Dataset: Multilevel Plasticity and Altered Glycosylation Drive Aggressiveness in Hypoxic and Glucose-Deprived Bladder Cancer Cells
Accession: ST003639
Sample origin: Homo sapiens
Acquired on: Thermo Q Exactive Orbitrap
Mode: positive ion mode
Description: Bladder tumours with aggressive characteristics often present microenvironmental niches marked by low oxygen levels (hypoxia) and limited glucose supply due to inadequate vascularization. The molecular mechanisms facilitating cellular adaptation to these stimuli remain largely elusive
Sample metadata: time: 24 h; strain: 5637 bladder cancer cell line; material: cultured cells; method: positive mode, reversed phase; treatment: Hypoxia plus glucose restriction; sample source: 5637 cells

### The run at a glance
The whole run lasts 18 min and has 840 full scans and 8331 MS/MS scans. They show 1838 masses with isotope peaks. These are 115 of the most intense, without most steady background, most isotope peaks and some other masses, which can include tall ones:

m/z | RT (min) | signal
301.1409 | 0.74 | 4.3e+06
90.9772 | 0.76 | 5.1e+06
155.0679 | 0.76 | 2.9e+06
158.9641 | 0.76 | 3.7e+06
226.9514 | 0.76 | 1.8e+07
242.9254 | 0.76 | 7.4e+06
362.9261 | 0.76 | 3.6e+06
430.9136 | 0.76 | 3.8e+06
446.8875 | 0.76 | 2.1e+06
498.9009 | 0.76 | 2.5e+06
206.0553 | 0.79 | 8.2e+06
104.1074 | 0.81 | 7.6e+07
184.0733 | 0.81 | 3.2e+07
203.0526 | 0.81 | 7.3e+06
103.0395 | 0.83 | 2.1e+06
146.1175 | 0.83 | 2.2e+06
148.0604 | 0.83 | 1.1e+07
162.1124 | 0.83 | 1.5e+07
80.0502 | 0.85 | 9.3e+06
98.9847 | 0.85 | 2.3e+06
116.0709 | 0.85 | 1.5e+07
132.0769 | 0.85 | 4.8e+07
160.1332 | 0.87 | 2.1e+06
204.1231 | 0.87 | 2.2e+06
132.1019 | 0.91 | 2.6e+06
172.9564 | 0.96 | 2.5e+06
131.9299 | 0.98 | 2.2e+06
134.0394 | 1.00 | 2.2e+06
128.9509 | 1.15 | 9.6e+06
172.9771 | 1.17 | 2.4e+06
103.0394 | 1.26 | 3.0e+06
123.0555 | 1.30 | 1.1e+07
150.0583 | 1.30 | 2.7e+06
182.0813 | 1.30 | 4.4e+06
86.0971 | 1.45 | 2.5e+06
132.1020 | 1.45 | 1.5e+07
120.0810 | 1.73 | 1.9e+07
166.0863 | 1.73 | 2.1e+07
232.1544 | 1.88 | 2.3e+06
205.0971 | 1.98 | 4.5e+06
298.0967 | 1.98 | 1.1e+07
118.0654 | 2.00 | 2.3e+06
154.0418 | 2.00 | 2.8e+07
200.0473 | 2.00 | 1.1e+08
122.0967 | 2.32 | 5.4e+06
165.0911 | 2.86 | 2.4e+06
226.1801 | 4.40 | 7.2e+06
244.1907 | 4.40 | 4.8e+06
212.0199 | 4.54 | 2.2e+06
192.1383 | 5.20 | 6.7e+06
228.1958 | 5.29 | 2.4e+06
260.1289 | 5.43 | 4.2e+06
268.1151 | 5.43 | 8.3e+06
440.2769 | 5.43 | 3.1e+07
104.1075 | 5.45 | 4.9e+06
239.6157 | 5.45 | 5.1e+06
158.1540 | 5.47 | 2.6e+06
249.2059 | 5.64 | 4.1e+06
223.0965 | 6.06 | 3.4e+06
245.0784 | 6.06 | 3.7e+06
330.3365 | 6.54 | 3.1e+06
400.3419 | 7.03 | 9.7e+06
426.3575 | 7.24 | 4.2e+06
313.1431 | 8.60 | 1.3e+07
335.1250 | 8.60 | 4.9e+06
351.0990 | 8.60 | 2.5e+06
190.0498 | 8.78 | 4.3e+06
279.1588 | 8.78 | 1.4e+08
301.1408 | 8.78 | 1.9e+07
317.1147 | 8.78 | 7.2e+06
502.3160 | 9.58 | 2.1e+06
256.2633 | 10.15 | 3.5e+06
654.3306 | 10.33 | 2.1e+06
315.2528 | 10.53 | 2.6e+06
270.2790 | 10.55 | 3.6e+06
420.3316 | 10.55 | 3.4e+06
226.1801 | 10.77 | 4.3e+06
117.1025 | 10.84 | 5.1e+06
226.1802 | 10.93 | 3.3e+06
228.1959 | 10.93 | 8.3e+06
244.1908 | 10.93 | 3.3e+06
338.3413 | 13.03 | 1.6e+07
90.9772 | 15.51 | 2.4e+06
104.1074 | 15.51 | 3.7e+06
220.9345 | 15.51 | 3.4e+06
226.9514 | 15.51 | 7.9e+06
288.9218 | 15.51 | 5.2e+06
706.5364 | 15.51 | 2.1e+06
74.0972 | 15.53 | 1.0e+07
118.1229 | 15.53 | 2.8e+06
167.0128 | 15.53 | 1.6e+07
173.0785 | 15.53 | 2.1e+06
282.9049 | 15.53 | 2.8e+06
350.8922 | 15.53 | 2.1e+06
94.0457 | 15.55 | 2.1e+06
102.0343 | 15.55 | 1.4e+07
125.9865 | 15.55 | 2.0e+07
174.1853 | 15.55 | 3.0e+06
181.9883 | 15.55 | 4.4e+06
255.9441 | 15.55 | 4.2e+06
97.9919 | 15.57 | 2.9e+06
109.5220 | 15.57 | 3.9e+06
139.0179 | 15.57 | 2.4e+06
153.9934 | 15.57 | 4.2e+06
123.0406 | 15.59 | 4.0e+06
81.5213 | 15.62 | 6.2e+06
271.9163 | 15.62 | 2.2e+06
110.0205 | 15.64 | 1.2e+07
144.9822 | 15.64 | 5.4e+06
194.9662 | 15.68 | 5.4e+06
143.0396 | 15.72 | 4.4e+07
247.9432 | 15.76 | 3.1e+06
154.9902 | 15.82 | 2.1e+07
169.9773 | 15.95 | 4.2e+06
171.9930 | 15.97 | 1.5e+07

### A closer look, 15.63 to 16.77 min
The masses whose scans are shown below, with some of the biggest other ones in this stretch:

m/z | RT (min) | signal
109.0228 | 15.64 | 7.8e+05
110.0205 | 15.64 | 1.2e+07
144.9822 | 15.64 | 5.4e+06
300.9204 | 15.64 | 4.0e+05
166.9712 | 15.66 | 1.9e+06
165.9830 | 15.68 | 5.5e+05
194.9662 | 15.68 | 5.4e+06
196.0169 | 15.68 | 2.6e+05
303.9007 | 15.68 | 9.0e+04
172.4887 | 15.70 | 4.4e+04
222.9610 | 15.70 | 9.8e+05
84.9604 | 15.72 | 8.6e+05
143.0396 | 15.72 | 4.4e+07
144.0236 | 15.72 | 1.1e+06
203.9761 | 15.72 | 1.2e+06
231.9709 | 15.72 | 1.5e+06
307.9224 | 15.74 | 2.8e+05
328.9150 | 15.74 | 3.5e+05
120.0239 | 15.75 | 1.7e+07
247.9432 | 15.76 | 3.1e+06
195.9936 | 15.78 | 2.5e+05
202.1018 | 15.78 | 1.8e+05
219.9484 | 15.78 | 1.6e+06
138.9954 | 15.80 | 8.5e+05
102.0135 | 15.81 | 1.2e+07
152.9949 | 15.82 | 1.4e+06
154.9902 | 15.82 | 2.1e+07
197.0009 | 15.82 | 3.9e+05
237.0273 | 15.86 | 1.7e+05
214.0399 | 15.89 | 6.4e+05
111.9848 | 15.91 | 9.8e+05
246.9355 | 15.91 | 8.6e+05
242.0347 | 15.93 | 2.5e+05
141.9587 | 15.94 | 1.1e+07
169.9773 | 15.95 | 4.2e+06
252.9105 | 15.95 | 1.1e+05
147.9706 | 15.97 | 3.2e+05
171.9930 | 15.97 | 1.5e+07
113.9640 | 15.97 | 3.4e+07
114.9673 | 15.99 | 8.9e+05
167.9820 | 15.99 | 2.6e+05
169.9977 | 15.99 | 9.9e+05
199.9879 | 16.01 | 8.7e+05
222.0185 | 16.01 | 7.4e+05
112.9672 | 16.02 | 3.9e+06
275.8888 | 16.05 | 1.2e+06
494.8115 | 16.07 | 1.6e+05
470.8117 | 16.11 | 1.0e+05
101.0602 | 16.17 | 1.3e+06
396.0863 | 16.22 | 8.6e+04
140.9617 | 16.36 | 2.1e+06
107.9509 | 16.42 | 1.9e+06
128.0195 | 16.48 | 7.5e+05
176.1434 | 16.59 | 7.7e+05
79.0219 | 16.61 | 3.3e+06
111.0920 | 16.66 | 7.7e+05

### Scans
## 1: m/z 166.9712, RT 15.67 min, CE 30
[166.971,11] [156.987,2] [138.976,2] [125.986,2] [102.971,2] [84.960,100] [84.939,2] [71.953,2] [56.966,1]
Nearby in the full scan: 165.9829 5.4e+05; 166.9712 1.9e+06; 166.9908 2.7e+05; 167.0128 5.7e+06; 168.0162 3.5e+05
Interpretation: Likely inorganic or metal-containing ion. Confidence 0.80. The spectrum may be mixed.

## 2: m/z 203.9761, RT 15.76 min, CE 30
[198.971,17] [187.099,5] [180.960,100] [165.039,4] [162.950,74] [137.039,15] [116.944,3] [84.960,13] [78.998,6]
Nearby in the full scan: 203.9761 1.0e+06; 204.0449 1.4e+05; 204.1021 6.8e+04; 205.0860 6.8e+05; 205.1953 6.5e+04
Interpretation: Likely inorganic or metal-containing ion. Confidence 0.80.

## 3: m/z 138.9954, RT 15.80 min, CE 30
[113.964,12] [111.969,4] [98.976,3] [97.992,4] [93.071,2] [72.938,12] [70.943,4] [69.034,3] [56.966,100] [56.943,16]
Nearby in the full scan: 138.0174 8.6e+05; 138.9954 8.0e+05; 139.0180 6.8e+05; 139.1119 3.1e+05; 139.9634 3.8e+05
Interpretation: Likely inorganic or metal-containing ion. Confidence 0.80. The spectrum may be mixed.

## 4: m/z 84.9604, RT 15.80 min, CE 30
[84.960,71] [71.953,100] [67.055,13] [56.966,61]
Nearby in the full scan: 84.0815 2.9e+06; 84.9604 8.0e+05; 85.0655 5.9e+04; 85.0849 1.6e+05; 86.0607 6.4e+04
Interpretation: Likely inorganic or metal-containing ion. Confidence 0.80.

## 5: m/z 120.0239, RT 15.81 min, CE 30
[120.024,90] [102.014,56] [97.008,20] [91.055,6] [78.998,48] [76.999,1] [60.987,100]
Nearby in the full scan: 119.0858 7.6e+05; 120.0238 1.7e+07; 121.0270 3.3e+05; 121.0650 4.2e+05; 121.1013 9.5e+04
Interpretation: Losses from the precursor: H2O to 102.014. No confident formula. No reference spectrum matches.

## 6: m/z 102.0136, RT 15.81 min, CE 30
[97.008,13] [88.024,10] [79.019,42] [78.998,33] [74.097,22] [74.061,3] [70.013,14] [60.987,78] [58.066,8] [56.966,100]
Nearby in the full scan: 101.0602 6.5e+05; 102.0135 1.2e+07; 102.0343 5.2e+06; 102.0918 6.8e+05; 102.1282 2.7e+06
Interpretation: No confident formula. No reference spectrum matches.

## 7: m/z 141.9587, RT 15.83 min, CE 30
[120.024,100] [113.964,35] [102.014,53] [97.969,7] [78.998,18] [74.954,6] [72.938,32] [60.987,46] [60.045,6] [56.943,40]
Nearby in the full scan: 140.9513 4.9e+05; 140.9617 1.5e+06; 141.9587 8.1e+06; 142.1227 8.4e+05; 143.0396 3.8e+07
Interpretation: Likely inorganic or metal-containing ion. Confidence 0.80.

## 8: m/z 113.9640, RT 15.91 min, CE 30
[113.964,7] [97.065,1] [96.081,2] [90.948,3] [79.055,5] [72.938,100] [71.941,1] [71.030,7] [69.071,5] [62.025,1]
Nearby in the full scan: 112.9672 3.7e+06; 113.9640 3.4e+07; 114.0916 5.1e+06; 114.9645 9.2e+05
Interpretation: No confident formula. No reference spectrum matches.

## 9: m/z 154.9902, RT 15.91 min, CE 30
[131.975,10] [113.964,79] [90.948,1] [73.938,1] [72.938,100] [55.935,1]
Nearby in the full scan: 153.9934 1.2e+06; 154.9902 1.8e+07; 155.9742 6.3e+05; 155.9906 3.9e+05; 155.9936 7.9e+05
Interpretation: Likely inorganic or metal-containing ion. Confidence 0.80.

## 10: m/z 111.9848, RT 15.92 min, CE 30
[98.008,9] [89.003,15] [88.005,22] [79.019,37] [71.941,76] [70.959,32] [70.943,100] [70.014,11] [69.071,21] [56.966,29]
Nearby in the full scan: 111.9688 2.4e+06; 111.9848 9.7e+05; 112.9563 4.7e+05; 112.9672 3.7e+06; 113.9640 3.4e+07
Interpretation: No confident formula. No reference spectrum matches. The spectrum may be mixed.

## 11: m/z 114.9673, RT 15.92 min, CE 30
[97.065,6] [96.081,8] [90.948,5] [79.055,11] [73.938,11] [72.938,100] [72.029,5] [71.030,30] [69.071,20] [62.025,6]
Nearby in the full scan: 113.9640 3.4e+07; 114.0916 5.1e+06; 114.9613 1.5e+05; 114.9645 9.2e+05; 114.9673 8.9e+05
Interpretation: No confident formula. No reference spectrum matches. The spectrum may be mixed.

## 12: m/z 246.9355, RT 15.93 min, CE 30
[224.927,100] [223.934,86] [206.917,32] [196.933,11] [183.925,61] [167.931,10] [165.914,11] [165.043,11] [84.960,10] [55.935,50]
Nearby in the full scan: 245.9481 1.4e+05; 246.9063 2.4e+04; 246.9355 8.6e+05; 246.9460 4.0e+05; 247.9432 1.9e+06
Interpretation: Likely inorganic or metal-containing ion. Confidence 0.65.

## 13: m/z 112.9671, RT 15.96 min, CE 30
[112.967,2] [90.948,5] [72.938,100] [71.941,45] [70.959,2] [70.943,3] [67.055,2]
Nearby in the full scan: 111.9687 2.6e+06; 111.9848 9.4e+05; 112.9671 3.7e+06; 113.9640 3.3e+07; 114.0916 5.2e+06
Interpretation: Likely inorganic or metal-containing ion. Confidence 0.80.

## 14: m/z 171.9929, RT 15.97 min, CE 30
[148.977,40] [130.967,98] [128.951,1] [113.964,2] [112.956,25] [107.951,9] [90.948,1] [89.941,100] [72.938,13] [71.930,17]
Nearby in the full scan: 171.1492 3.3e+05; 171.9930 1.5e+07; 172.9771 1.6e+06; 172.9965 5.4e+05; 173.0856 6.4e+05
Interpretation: Likely inorganic or metal-containing ion. Confidence 0.80.

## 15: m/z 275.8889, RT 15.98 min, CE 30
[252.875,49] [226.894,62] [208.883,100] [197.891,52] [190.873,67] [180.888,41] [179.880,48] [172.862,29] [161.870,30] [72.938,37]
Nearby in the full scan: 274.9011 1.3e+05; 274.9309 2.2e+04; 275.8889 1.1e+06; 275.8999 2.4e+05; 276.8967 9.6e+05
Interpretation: Likely inorganic or metal-containing ion. Confidence 0.80.

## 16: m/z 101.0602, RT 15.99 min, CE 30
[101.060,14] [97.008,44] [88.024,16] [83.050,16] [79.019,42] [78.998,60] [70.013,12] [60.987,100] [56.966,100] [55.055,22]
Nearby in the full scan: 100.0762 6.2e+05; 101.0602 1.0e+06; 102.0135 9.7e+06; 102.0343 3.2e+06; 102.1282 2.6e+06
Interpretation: Likely formula C5H8O2 ([M+H]+, ion C5H9O2+). Much of the strong signal is not assigned to this ion.

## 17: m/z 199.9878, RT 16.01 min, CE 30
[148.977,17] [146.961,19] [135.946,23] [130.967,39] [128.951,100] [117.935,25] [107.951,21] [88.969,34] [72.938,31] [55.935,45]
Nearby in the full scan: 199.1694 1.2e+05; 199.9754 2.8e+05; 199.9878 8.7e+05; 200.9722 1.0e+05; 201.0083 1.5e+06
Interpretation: Likely inorganic or metal-containing ion. Confidence 0.80.

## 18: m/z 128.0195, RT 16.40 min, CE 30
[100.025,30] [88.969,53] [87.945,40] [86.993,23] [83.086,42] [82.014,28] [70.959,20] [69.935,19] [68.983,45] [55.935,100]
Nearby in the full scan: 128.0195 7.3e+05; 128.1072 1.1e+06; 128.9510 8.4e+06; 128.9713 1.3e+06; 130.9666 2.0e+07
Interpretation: Losses from the precursor: CO to 100.025. No confident formula. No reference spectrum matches. The spectrum may be mixed.

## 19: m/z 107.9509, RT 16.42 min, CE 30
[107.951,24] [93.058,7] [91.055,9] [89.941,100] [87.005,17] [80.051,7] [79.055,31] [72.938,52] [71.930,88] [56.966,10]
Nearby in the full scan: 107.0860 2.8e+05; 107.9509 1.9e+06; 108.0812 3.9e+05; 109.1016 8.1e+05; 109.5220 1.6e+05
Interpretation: Likely iron adduct ion: FeH4O3+. Confidence 0.97.

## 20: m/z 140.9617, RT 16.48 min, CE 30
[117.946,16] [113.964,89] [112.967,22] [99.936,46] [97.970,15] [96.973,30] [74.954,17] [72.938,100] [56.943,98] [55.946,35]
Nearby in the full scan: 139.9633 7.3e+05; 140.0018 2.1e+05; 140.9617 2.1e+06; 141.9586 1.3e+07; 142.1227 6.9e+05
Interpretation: Likely inorganic or metal-containing ion. Confidence 0.80.

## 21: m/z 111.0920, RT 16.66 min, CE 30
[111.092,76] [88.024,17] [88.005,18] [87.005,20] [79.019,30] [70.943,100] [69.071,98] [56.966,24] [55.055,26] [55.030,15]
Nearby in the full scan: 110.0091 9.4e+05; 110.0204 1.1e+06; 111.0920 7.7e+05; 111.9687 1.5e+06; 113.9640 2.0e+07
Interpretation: By mass alone: 69.071 C5H9+, 55.055 C4H7+, 55.030 C2H3N2+. No confident formula. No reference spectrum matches. The spectrum may be mixed.

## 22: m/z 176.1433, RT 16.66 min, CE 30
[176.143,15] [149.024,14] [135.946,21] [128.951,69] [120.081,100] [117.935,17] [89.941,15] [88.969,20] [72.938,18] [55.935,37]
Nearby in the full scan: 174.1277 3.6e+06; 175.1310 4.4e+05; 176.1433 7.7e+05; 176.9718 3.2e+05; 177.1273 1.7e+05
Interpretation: Losses from the precursor: C4H8 to 120.081. By mass alone: 120.081 C8H10N+. Possible markers: 120.081 (phenylalanine immonium). No confident formula. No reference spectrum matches.

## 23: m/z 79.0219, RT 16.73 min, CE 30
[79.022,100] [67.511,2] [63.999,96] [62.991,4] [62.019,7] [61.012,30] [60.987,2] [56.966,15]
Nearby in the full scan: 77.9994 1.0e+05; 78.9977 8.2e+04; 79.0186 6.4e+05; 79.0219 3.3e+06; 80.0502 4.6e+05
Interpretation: Best ion formula, uncertain: C2H7OS+. Confidence 0.90.
Fragment ions:
  79.022 C2H7OS+ precursor
  61.012 C2H5S+ (H2O lost)
Possible structures for C2H6OS [M+H]+ (probability):
  Dimethyl sulfoxide, C[S+](C)[O-] (0.41)
  2-Mercaptoethanol, OCCS (0.04)
  none of these (0.55)

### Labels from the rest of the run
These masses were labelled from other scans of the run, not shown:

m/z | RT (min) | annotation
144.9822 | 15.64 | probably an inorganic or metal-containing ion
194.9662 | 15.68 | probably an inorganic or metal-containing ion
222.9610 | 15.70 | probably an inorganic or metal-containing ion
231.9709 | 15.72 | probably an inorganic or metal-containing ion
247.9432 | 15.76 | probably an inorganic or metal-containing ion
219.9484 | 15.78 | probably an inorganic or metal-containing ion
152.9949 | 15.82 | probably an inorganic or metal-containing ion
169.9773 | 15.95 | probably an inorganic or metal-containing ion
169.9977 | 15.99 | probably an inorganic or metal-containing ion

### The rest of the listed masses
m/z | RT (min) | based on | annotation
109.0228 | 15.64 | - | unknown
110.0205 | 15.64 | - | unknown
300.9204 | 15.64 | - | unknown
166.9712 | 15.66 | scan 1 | probably an inorganic or metal-containing ion
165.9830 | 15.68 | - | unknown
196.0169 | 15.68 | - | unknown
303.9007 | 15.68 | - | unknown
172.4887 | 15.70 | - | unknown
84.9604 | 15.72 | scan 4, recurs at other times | probably an inorganic or metal-containing ion (perhaps background, or a peak's tail)
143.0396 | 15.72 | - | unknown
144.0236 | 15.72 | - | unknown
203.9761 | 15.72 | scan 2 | probably an inorganic or metal-containing ion
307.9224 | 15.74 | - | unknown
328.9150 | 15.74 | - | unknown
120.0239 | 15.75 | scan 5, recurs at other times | unknown (perhaps background, or a peak's tail)
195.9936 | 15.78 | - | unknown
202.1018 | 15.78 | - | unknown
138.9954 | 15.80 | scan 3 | probably an inorganic or metal-containing ion
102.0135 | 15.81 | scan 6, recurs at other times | unknown (perhaps background, or a peak's tail)
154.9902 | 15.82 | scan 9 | probably an inorganic or metal-containing ion
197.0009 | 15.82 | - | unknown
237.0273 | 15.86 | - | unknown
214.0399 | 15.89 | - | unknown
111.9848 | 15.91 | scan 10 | unknown
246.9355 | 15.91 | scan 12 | probably an inorganic or metal-containing ion
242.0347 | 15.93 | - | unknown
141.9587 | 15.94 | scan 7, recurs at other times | probably an inorganic or metal-containing ion (perhaps background, or a peak's tail)
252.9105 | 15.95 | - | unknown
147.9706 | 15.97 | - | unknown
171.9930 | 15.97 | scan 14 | probably an inorganic or metal-containing ion
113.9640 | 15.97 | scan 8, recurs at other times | unknown (perhaps background, or a peak's tail)
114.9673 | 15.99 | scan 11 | unknown
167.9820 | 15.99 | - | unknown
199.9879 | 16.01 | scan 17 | probably an inorganic or metal-containing ion
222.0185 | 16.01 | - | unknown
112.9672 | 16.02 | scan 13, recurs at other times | probably an inorganic or metal-containing ion (perhaps background, or a peak's tail)
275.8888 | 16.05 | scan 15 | probably an inorganic or metal-containing ion
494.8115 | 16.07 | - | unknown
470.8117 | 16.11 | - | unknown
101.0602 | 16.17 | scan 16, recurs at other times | probably C5H8O2 [M+H]+ (the spectrum may be mixed) (perhaps background, or a peak's tail)
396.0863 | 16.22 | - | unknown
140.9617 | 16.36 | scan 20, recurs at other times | probably an inorganic or metal-containing ion (perhaps background, or a peak's tail)
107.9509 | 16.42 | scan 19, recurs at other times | probably an iron adduct ion (perhaps background, or a peak's tail)
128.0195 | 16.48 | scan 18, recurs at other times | unknown (perhaps background, or a peak's tail)
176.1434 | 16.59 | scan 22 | unknown
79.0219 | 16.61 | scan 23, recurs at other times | tentatively C2H7OS+ (perhaps background, or a peak's tail)
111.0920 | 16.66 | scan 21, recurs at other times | unknown (perhaps background, or a peak's tail)